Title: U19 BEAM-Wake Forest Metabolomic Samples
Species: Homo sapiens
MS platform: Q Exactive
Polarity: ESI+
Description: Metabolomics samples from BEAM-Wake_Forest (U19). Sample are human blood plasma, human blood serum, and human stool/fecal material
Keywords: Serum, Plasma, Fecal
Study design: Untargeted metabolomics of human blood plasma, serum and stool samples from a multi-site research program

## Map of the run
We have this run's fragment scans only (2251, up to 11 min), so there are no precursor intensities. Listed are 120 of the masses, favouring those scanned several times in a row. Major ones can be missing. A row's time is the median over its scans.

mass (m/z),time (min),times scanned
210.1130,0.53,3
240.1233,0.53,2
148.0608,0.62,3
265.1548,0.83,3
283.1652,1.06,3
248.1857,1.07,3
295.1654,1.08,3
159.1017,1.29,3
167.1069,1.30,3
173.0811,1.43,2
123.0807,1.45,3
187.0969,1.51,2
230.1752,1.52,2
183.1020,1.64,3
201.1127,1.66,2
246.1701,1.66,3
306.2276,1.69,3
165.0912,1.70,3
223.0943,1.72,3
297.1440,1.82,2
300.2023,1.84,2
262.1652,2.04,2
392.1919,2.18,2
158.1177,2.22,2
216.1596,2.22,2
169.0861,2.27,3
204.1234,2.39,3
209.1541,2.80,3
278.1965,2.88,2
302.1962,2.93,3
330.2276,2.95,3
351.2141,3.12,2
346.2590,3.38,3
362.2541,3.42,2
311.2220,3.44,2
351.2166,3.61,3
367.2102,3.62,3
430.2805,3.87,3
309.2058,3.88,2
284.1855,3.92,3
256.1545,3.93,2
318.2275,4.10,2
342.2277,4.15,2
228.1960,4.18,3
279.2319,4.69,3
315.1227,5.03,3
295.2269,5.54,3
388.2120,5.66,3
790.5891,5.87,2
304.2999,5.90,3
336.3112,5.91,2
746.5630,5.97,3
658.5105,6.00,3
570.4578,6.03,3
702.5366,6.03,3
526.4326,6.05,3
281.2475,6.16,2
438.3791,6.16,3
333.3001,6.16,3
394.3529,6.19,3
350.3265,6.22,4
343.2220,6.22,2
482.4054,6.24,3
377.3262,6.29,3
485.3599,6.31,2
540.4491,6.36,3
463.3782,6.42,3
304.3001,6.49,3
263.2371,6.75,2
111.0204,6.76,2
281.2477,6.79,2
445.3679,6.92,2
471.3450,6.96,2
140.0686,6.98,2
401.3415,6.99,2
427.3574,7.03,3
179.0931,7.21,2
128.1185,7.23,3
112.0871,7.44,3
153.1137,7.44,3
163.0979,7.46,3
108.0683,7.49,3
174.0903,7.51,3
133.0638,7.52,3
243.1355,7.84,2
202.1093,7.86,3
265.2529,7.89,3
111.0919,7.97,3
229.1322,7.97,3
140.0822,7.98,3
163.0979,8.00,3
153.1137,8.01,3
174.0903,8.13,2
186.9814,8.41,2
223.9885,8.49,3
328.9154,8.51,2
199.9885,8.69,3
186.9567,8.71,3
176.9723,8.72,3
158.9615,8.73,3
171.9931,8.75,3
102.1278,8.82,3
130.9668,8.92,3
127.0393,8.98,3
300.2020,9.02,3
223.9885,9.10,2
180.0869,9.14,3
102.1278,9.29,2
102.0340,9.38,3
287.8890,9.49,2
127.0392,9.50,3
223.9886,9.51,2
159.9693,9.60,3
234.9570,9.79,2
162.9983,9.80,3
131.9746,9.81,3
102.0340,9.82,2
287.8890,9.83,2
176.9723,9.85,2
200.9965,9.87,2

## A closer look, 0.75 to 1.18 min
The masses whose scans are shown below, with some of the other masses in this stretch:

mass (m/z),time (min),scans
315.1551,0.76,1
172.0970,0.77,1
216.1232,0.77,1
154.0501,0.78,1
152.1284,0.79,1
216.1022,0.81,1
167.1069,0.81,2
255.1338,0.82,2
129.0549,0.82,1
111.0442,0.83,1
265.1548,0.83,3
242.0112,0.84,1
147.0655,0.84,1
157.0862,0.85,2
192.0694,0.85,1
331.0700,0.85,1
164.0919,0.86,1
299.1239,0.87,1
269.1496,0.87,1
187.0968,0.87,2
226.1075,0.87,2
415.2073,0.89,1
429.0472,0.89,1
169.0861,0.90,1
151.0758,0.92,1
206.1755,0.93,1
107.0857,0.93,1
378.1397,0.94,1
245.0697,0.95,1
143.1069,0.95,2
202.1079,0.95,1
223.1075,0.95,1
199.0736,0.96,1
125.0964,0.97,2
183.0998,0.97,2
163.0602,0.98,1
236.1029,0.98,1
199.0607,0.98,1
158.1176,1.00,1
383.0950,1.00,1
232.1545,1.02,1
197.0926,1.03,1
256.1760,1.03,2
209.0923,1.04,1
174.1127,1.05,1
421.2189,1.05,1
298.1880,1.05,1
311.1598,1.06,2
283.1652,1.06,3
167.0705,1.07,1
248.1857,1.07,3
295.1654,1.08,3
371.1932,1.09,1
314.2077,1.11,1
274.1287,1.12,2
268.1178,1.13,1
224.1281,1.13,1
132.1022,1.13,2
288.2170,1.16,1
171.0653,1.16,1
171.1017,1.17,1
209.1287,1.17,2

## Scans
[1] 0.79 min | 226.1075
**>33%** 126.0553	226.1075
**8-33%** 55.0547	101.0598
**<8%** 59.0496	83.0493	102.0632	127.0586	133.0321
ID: Best ion formula, uncertain: C11H16NO4+. Confidence 0.63.
Peaks:
55.0547 C4H7+
83.0493 C5H7O+
101.0598 C5H9O2+
126.0553 C6H8NO2+
226.1075 precursor
Chance of each structure for C11H15NO4 [M+H]+:
5-(3-hydroxy-2-methyl-4-oxo-1-pyridinyl)pentanoic acid, Cc1c(O)c(=O)ccn1CCCCC(=O)O 0.35
none of these 0.65

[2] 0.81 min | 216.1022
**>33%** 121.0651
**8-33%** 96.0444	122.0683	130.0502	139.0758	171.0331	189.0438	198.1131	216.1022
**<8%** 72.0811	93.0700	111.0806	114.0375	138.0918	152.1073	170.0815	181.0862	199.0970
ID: Best ion formula, uncertain: C13H14NO2+. Confidence 0.57.
Peaks:
93.0700 C7H9+
96.0444 C5H6NO+
111.0806 C7H11O+
121.0651 C8H9O+ (loss of C5H5NO)
139.0758 C8H11O2+ (loss of C5H3N)
216.1022 precursor

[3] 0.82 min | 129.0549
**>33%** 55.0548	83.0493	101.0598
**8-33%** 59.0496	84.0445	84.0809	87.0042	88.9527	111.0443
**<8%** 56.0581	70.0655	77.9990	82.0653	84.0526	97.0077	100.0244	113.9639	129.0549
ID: Losses from the precursor: H2O to 111.0443, CO to 101.0598, CH2O2 to 83.0493, C2H2O3 to 55.0548. Small ions: 111.0443 C6H7O2+, 101.0598 C5H9O2+, 84.0445 C4H6NO+, 83.0493 C5H7O+, 59.0496 C3H7O+, 55.0548 C4H7+.

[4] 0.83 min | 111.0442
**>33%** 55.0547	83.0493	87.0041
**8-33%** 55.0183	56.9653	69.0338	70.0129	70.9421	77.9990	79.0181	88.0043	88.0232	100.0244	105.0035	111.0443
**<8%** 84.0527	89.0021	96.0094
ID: Ion formula C6H7O2+; adduct and structure open. May be an in-source fragment. Confidence 0.96.
Peaks:
55.0183 C3H3O+ (loss of C3H4O)
55.0547 C4H7+ (loss of C2O2)
69.0338 C4H5O+ (loss of C2H2O)
79.0181 C5H3O+ (loss of CH4O)
83.0493 C5H7O+ (loss of CO)
111.0443 precursor

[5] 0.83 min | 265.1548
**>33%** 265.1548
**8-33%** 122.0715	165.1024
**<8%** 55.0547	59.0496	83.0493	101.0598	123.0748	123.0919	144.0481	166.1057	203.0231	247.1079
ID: Ion formula C14H21N2O3+; adduct and structure open. Confidence 0.99.
Peaks:
55.0547 C4H7+
83.0493 C5H7O+
101.0598 C5H9O2+
123.0919 C7H11N2+
165.1024 C9H13N2O+
265.1548 precursor

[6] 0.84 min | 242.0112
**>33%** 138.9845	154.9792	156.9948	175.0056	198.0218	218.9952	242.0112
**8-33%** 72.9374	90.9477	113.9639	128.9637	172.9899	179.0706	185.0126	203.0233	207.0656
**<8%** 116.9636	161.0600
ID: Probably not a sample metabolite as such: iron adduct ion, FeC8H12NO4+. Confidence 0.91.

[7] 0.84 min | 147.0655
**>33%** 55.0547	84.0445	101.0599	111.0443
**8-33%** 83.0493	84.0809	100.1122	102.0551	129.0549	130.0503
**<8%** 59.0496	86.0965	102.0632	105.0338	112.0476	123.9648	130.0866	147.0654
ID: Losses from the precursor: H2O to 129.0549, 2 H2O to 111.0443, CH2O2 to 101.0599, CH2O2 + H2O to 83.0493. Small ions: 129.0549 C6H9O3+, 102.0551 C4H8NO2+, 101.0599 C5H9O2+, 84.0809 C5H10N+, 84.0445 C4H6NO+, 83.0493 C5H7O+, 59.0496 C3H7O+, 55.0547 C4H7+. Possible markers: 84.0445 (glutamate or glutamine fragment).

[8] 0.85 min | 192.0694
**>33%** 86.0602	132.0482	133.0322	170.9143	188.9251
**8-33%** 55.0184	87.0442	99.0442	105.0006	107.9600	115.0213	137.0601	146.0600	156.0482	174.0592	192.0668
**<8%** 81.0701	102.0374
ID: Tentatively 3-(2-acetamidoethylsulfanyl)propanoic acid, CC(=O)NCCSCCC(=O)O (C7H13NO3S, [M+H]+). Confidence 0.69.
Peaks:
55.0184 C3H3O+
81.0701 C6H9+
86.0602 C4H8NO+
87.0442 C4H7O2+
99.0442 C5H7O2+ (loss of C2H7NOS)
102.0374 C4H8NS+ (loss of C3H6O3)
105.0006 C3H5O2S+ (loss of C4H9NO)
115.0213 C5H7OS+ (loss of C2H7NO2)
132.0482 C5H10NOS+ (loss of C2H4O2)
133.0322 C5H9O2S+ (loss of C2H5NO)
156.0482 C7H10NOS+ (loss of 2 H2O)
174.0592 C7H12NO2S+ (loss of H2O)
Chance of each structure for C7H13NO3S [M+H]+:
3-(2-acetamidoethylsulfanyl)propanoic acid, CC(=O)NCCSCCC(=O)O 0.69
none of these 0.31

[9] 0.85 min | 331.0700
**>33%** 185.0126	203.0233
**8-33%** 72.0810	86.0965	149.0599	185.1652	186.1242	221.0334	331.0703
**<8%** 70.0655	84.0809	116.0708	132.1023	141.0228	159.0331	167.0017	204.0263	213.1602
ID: Losses from the precursor: C6H10O4 to 185.0126. Small ions: 86.0965 C5H12N+, 72.0810 C4H10N+. Possible markers: 86.0965 (leucine or isoleucine immonium).

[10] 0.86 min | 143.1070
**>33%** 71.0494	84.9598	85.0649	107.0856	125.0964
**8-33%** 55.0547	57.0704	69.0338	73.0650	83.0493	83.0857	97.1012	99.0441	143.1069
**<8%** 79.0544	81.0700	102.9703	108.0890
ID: Ion formula C8H15O2+; adduct and structure open. Confidence 1.00.
Peaks:
55.0547 C4H7+ (loss of C4H8O2)
57.0704 C4H9+ (loss of C4H6O2)
69.0338 C4H5O+ (loss of C4H10O)
71.0494 C4H7O+ (loss of C4H8O)
73.0650 C4H9O+ (loss of C4H6O)
79.0544 C6H7+
81.0700 C6H9+ (loss of C2H6O2)
83.0493 C5H7O+ (loss of C3H8O)
83.0857 C6H11+ (loss of C2H4O2)
85.0649 C5H9O+ (loss of C3H6O)
97.1012 C7H13+ (loss of CH2O2)
99.0441 C5H7O2+ (loss of C3H8)
107.0856 C8H11+ (loss of 2 H2O)
125.0964 C8H13O+ (loss of H2O)
143.1069 precursor

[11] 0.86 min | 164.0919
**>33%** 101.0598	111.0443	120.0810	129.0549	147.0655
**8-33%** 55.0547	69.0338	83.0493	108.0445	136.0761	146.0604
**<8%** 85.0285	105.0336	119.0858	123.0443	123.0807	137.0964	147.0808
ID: [M+NH4]+ of C6H10O4, probably adipic acid, O=C(O)CCCCC(=O)O. Confidence 0.73.
Peaks:
55.0547 C4H7+
69.0338 C4H5O+
83.0493 C5H7O+
85.0285 C4H5O2+
101.0598 C5H9O2+ (piece *CCCCC(=O)O)
111.0443 C6H7O2+ (loss of 2 H2O + NH3)
129.0549 C6H9O3+ (loss of H2O + NH3)
147.0655 C6H11O4+ (loss of NH3)
Chance of each structure for C6H10O4 [M+NH4]+:
adipic acid, O=C(O)CCCCC(=O)O 0.73
3-Methylglutaric acid, CC(CC(=O)O)CC(=O)O 0.05
2-Methylglutaric acid, CC(CCC(=O)O)C(=O)O 0.04
none of these 0.18

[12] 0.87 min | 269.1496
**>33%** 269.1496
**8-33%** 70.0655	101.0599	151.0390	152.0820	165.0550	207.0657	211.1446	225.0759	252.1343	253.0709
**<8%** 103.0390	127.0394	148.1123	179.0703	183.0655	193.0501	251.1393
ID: Best ion formula, uncertain: C13H21N2O4+. Confidence 0.61.
Peaks:
70.0655 C4H8N+
101.0599 C5H9O2+
103.0390 C4H7O3+
127.0394 C6H7O3+
148.1123 C10H14N+
151.0390 C8H7O3+
165.0550 C9H9O3+
179.0703 C10H11O3+ (loss of C3H10N2O)
183.0655 C9H11O4+ (loss of C4H10N2)
211.1446 C11H19N2O2+ (loss of C2H2O2)
251.1393 C13H19N2O3+ (loss of H2O)
269.1496 precursor
Chance of each structure for C13H20N2O4 [M+H]+:
CN1CCN(C(=O)C2C3CCC(O3)C2C(=O)O)CC1 0.14
none of these 0.86

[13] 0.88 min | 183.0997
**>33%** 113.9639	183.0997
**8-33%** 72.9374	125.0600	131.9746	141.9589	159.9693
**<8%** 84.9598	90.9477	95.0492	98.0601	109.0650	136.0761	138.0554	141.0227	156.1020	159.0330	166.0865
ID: Reads as inorganic or metal-containing ion. Confidence 0.80.

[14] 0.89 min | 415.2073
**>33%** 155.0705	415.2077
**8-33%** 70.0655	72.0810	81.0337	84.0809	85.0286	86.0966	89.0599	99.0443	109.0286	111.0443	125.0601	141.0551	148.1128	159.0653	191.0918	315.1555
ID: Small ions: 159.0653 C7H11O4+, 155.0705 C8H11O3+, 148.1128 C10H14N+, 141.0551 C7H9O3+, 125.0601 C7H9O2+, 111.0443 C6H7O2+, 109.0286 C6H5O2+, 99.0443 C5H7O2+, 89.0599 C4H9O2+, 86.0966 C5H12N+, 85.0286 C4H5O2+, 84.0809 C5H10N+, 81.0337 C5H5O+, 72.0810 C4H10N+, 70.0655 C4H8N+. Possible markers: 86.0966 (leucine or isoleucine immonium), 70.0655 (proline immonium). Candidate ion formulas, none certain: C19H31N2O8+, score 0.30.

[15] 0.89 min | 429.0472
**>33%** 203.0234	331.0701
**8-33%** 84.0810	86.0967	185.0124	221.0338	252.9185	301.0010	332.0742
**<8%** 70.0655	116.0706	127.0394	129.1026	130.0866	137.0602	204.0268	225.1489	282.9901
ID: Losses from the precursor: H3PO4 to 331.0701. Small ions: 137.0602 C8H9O2+, 130.0866 C6H12NO2+, 129.1026 C6H13N2O+, 127.0394 C6H7O3+, 116.0706 C5H10NO2+, 86.0967 C5H12N+, 84.0810 C5H10N+, 70.0655 C4H8N+.

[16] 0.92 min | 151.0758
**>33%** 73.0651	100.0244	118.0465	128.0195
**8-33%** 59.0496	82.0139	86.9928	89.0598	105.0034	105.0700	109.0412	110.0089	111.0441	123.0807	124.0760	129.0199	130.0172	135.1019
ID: Ion C9H11O2+, likely [M+H]+ of C9H10O2; structure open. Much of the strong signal is not assigned to this ion.

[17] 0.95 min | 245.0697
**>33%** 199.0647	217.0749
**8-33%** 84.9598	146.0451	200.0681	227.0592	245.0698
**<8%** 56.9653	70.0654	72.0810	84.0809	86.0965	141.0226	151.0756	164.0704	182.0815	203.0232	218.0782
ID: Reads as metal adduct ion. Confidence 0.85.

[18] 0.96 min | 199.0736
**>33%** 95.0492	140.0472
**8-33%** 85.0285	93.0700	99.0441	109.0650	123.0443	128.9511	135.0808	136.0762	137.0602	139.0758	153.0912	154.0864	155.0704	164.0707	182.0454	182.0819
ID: Small ions: 137.0602 C8H9O2+, 136.0762 C8H10NO+, 135.0808 C9H11O+, 123.0443 C7H7O2+, 109.0650 C7H9O+, 99.0441 C5H7O2+, 95.0492 C6H7O+, 93.0700 C7H9+, 85.0285 C4H5O2+. Possible markers: 136.0762 (tyrosine immonium).

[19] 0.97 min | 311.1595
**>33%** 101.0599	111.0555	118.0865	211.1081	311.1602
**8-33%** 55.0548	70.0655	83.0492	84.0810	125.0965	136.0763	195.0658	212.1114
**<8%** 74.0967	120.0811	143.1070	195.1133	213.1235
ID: Candidate ion formulas, none certain: C15H23N2O5+, score 0.83. Top candidate: [M+H]+ of C15H22N2O5. If C15H23N2O5+: assigned ions: 213.1235 C10H17N2O3+, 211.1081 C10H15N2O3+, 195.1133 C10H15N2O2+, 195.0658 C10H11O4+, 143.1070 C8H15O2+, 136.0763 C8H10NO+, 125.0965 C8H13O+, 120.0811 C8H10N+, 118.0865 C5H12NO2+, 111.0555 C5H7N2O+, 101.0599 C5H9O2+, 84.0810 C5H10N+, 83.0492 C5H7O+, 74.0967 C4H12N+, 70.0655 C4H8N+, 55.0548 C4H7+.

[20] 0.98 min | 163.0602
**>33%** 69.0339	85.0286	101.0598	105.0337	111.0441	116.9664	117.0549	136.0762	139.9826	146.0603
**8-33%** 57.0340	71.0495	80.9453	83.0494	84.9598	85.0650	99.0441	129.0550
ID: Ion formula C6H11O5+; adduct and structure open.

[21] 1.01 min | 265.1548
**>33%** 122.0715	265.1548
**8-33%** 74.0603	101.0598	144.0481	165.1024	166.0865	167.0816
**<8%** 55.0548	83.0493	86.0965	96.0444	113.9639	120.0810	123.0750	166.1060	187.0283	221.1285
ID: Best ion formula, uncertain: C14H21N2O3+. A better scan would help confirm this. Confidence 0.81.
Peaks:
55.0548 C4H7+
74.0603 C3H8NO+
83.0493 C5H7O+
86.0965 C5H12N+
96.0444 C5H6NO+
101.0598 C5H9O2+
120.0810 C8H10N+
165.1024 C9H13N2O+
166.0865 C9H12NO2+ (loss of C5H9NO)
167.0816 C8H11N2O2+ (loss of C6H10O)
265.1548 precursor

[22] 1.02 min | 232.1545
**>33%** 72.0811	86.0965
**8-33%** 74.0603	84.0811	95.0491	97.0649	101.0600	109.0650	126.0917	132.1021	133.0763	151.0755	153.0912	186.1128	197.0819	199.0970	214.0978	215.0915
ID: Ion formula C11H22NO4+; adduct and structure open. Confidence 1.00. Likely class: Carboxylic acids and derivatives.
Peaks:
72.0811 C4H10N+
74.0603 C3H8NO+
84.0811 C5H10N+
86.0965 C5H12N+
95.0491 C6H7O+
97.0649 C6H9O+
101.0600 C5H9O2+
109.0650 C7H9O+
126.0917 C7H12NO+
132.1021 C6H14NO2+
151.0755 C9H11O2+
153.0912 C9H13O2+
186.1128 C9H16NO3+ (loss of C2H6O)

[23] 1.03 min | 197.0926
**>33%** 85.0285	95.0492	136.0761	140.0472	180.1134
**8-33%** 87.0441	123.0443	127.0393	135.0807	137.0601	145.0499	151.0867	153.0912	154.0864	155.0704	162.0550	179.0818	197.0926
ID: Losses from the precursor: H2O to 179.0818, H2O + NH3 to 162.0550, HNCO to 154.0864, CH2O2 to 151.0867. Small ions: 155.0704 C8H11O3+, 154.0864 C8H12NO2+, 151.0867 C8H11N2O+, 137.0601 C8H9O2+, 136.0761 C8H10NO+, 135.0807 C9H11O+, 127.0393 C6H7O3+, 123.0443 C7H7O2+, 95.0492 C6H7O+, 87.0441 C4H7O2+, 85.0285 C4H5O2+. Possible markers: 136.0761 (tyrosine immonium).

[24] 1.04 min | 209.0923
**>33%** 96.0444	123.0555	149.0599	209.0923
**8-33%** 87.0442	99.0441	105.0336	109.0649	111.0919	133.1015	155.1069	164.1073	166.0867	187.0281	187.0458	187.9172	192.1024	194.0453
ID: Tentatively Allobarbital, C=CCC1(CC=C)C(=O)NC(=O)NC1=O or a related isomer (C10H12N2O3, [M+H]+). Confidence 0.61.
Peaks:
87.0442 C4H7O2+
96.0444 C5H6NO+
99.0441 C5H7O2+
105.0336 C7H5O+
109.0649 C7H9O+
111.0919 C6H11N2+ (loss of C4H2O3)
123.0555 C6H7N2O+ (loss of C4H6O2)
149.0599 C9H9O2+ (loss of CH4N2O)
166.0867 C9H12NO2+ (loss of HNCO)
209.0923 precursor
Chance of each structure for C10H12N2O3 [M+H]+:
Allobarbital, C=CCC1(CC=C)C(=O)NC(=O)NC1=O 0.30
none of these 0.70

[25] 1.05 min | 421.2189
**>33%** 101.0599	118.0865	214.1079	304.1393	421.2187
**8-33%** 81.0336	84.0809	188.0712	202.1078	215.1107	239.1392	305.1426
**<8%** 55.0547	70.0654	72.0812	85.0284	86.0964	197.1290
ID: Small ions: 118.0865 C5H12NO2+, 101.0599 C5H9O2+, 86.0964 C5H12N+, 85.0284 C4H5O2+, 84.0809 C5H10N+, 81.0336 C5H5O+, 72.0812 C4H10N+, 70.0654 C4H8N+, 55.0547 C4H7+. Candidate ion formulas, none certain: C18H33N2O9+, score 0.29.

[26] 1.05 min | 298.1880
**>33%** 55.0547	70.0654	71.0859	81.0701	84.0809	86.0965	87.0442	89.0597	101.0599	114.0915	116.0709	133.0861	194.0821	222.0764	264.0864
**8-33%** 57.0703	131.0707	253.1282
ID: Small ions: 133.0861 C6H13O3+, 114.0915 C6H12NO+, 89.0597 C4H9O2+, 87.0442 C4H7O2+, 86.0965 C5H12N+, 84.0809 C5H10N+, 81.0701 C6H9+, 71.0859 C5H11+, 70.0654 C4H8N+, 57.0703 C4H9+, 55.0547 C4H7+. Possible markers: 133.0861 (polyethylene glycol unit), 89.0597 (polyethylene glycol unit), 86.0965 (leucine or isoleucine immonium).

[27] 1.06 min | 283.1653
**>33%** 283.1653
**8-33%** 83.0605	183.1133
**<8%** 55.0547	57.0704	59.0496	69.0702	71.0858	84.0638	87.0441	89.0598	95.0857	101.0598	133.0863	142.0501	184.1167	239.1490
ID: Best ion formula, uncertain: C14H23N2O4+. Confidence 0.62.
Peaks:
55.0547 C4H7+
59.0496 C3H7O+
83.0605 C4H7N2+
101.0598 C5H9O2+
142.0501 C6H8NO3+
183.1133 C9H15N2O2+
283.1653 precursor
Chance of each structure for C14H23N2O4 [M]+:
Cc1n(CCCCC(=O)O)cc[n+]1CCCCC(=O)O (in silico) 0.16
none of these 0.84

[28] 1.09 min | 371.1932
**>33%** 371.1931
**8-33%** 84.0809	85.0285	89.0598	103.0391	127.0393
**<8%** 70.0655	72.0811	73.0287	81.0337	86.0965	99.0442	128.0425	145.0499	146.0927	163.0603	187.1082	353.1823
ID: Best ion formula, uncertain: C16H27N4O6+. A better scan would help confirm this. Confidence 0.80.
Peaks:
70.0655 C4H8N+
72.0811 C4H10N+
73.0287 C3H5O2+
81.0337 C5H5O+
84.0809 C5H10N+
85.0285 C4H5O2+
86.0965 C5H12N+
89.0598 C4H9O2+
99.0442 C5H7O2+
103.0391 C4H7O3+
127.0393 C6H7O3+
145.0499 C6H9O4+
146.0927 C5H12N3O2+
163.0603 C6H11O5+
187.1082 C8H15N2O3+
353.1823 C16H25N4O5+ (loss of H2O)
371.1931 precursor

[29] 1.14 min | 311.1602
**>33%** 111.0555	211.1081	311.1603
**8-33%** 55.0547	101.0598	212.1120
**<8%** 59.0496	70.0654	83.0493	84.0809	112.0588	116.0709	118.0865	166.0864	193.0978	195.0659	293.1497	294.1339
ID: Best ion formula, uncertain: C15H23N2O5+. Another ion of the same compound would help confirm this. Confidence 0.66.
Peaks:
55.0547 C4H7+
70.0654 C4H8N+
83.0493 C5H7O+
84.0809 C5H10N+
101.0598 C5H9O2+
111.0555 C5H7N2O+
118.0865 C5H12NO2+
211.1081 C10H15N2O3+
311.1603 precursor

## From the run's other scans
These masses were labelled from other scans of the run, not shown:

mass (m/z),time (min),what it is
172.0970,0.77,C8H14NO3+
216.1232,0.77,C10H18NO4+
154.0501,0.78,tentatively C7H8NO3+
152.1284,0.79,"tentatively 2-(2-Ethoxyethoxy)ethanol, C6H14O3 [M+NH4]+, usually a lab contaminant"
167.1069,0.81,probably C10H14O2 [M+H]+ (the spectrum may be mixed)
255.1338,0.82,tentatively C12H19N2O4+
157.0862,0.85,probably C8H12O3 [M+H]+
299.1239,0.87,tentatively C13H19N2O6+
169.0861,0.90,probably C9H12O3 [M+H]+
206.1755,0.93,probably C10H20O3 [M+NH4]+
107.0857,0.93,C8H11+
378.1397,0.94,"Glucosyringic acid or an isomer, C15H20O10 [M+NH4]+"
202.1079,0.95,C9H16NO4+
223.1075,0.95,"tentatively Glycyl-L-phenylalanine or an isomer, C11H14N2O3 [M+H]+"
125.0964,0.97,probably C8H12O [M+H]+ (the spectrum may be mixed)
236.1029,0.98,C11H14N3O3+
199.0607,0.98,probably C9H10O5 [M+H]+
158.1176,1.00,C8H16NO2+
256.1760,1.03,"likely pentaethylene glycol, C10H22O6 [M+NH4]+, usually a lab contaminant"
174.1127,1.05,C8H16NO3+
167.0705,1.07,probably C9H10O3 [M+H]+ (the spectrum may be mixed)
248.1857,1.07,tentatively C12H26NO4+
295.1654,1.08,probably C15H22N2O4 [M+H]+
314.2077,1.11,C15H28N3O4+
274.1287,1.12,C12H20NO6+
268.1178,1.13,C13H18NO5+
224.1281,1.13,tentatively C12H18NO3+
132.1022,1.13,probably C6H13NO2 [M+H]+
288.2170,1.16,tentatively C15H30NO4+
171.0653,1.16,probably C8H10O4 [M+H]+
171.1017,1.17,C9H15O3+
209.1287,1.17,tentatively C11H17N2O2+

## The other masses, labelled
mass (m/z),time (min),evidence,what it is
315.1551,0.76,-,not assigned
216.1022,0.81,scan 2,tentatively C13H14NO2+
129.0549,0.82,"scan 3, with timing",probably [M+H-H2O]+ of the molecule that gives 164.0919 (likely adipic acid)
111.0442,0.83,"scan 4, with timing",probably [M+H-2H2O]+ of the molecule that gives 164.0919 (likely adipic acid)
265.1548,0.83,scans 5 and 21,C14H21N2O3+
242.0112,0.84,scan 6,probably an iron adduct ion
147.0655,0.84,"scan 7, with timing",probably [M+H]+ of the molecule that gives 164.0919 (likely adipic acid)
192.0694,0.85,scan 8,"tentatively 3-(2-acetamidoethylsulfanyl)propanoic acid, C7H13NO3S [M+H]+"
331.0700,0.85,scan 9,not assigned
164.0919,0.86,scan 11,"likely adipic acid, C6H10O4 [M+NH4]+"
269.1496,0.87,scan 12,tentatively C13H21N2O4+
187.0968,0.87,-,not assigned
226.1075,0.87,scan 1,tentatively C11H16NO4+
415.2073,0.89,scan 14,not assigned
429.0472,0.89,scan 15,not assigned
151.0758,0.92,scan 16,probably C9H10O2 [M+H]+ (the spectrum may be mixed)
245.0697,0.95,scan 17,probably a metal adduct ion
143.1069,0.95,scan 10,C8H15O2+
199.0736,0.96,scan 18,not assigned
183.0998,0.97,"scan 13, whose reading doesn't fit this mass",not assigned
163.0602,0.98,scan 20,probably C6H11O5+
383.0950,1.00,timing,probably [M+Na]+ of the molecule that gives 378.1397 (Glucosyringic acid or an isomer)
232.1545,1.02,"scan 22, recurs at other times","C11H22NO4+ (perhaps background, or a peak's tail)"
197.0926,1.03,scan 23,not assigned
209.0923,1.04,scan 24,"tentatively Allobarbital or an isomer, C10H12N2O3 [M+H]+"
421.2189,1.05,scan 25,not assigned
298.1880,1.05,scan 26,not assigned
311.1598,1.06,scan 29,tentatively C15H23N2O5+
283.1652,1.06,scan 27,tentatively C14H23N2O4+
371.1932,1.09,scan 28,tentatively C16H27N4O6+

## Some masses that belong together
- At 0.86 min, 4 masses probably come from one molecule, likely adipic acid (C6H10O4): 164.0919 [M+NH4]+, 147.0655 [M+H]+, 129.0549 [M+H-H2O]+ and 111.0442 [M+H-2H2O]+.
- At 0.94 min, 2 masses probably come from one molecule, Glucosyringic acid or an isomer (C15H20O10): 378.1397 [M+NH4]+ and 383.0950 [M+Na]+.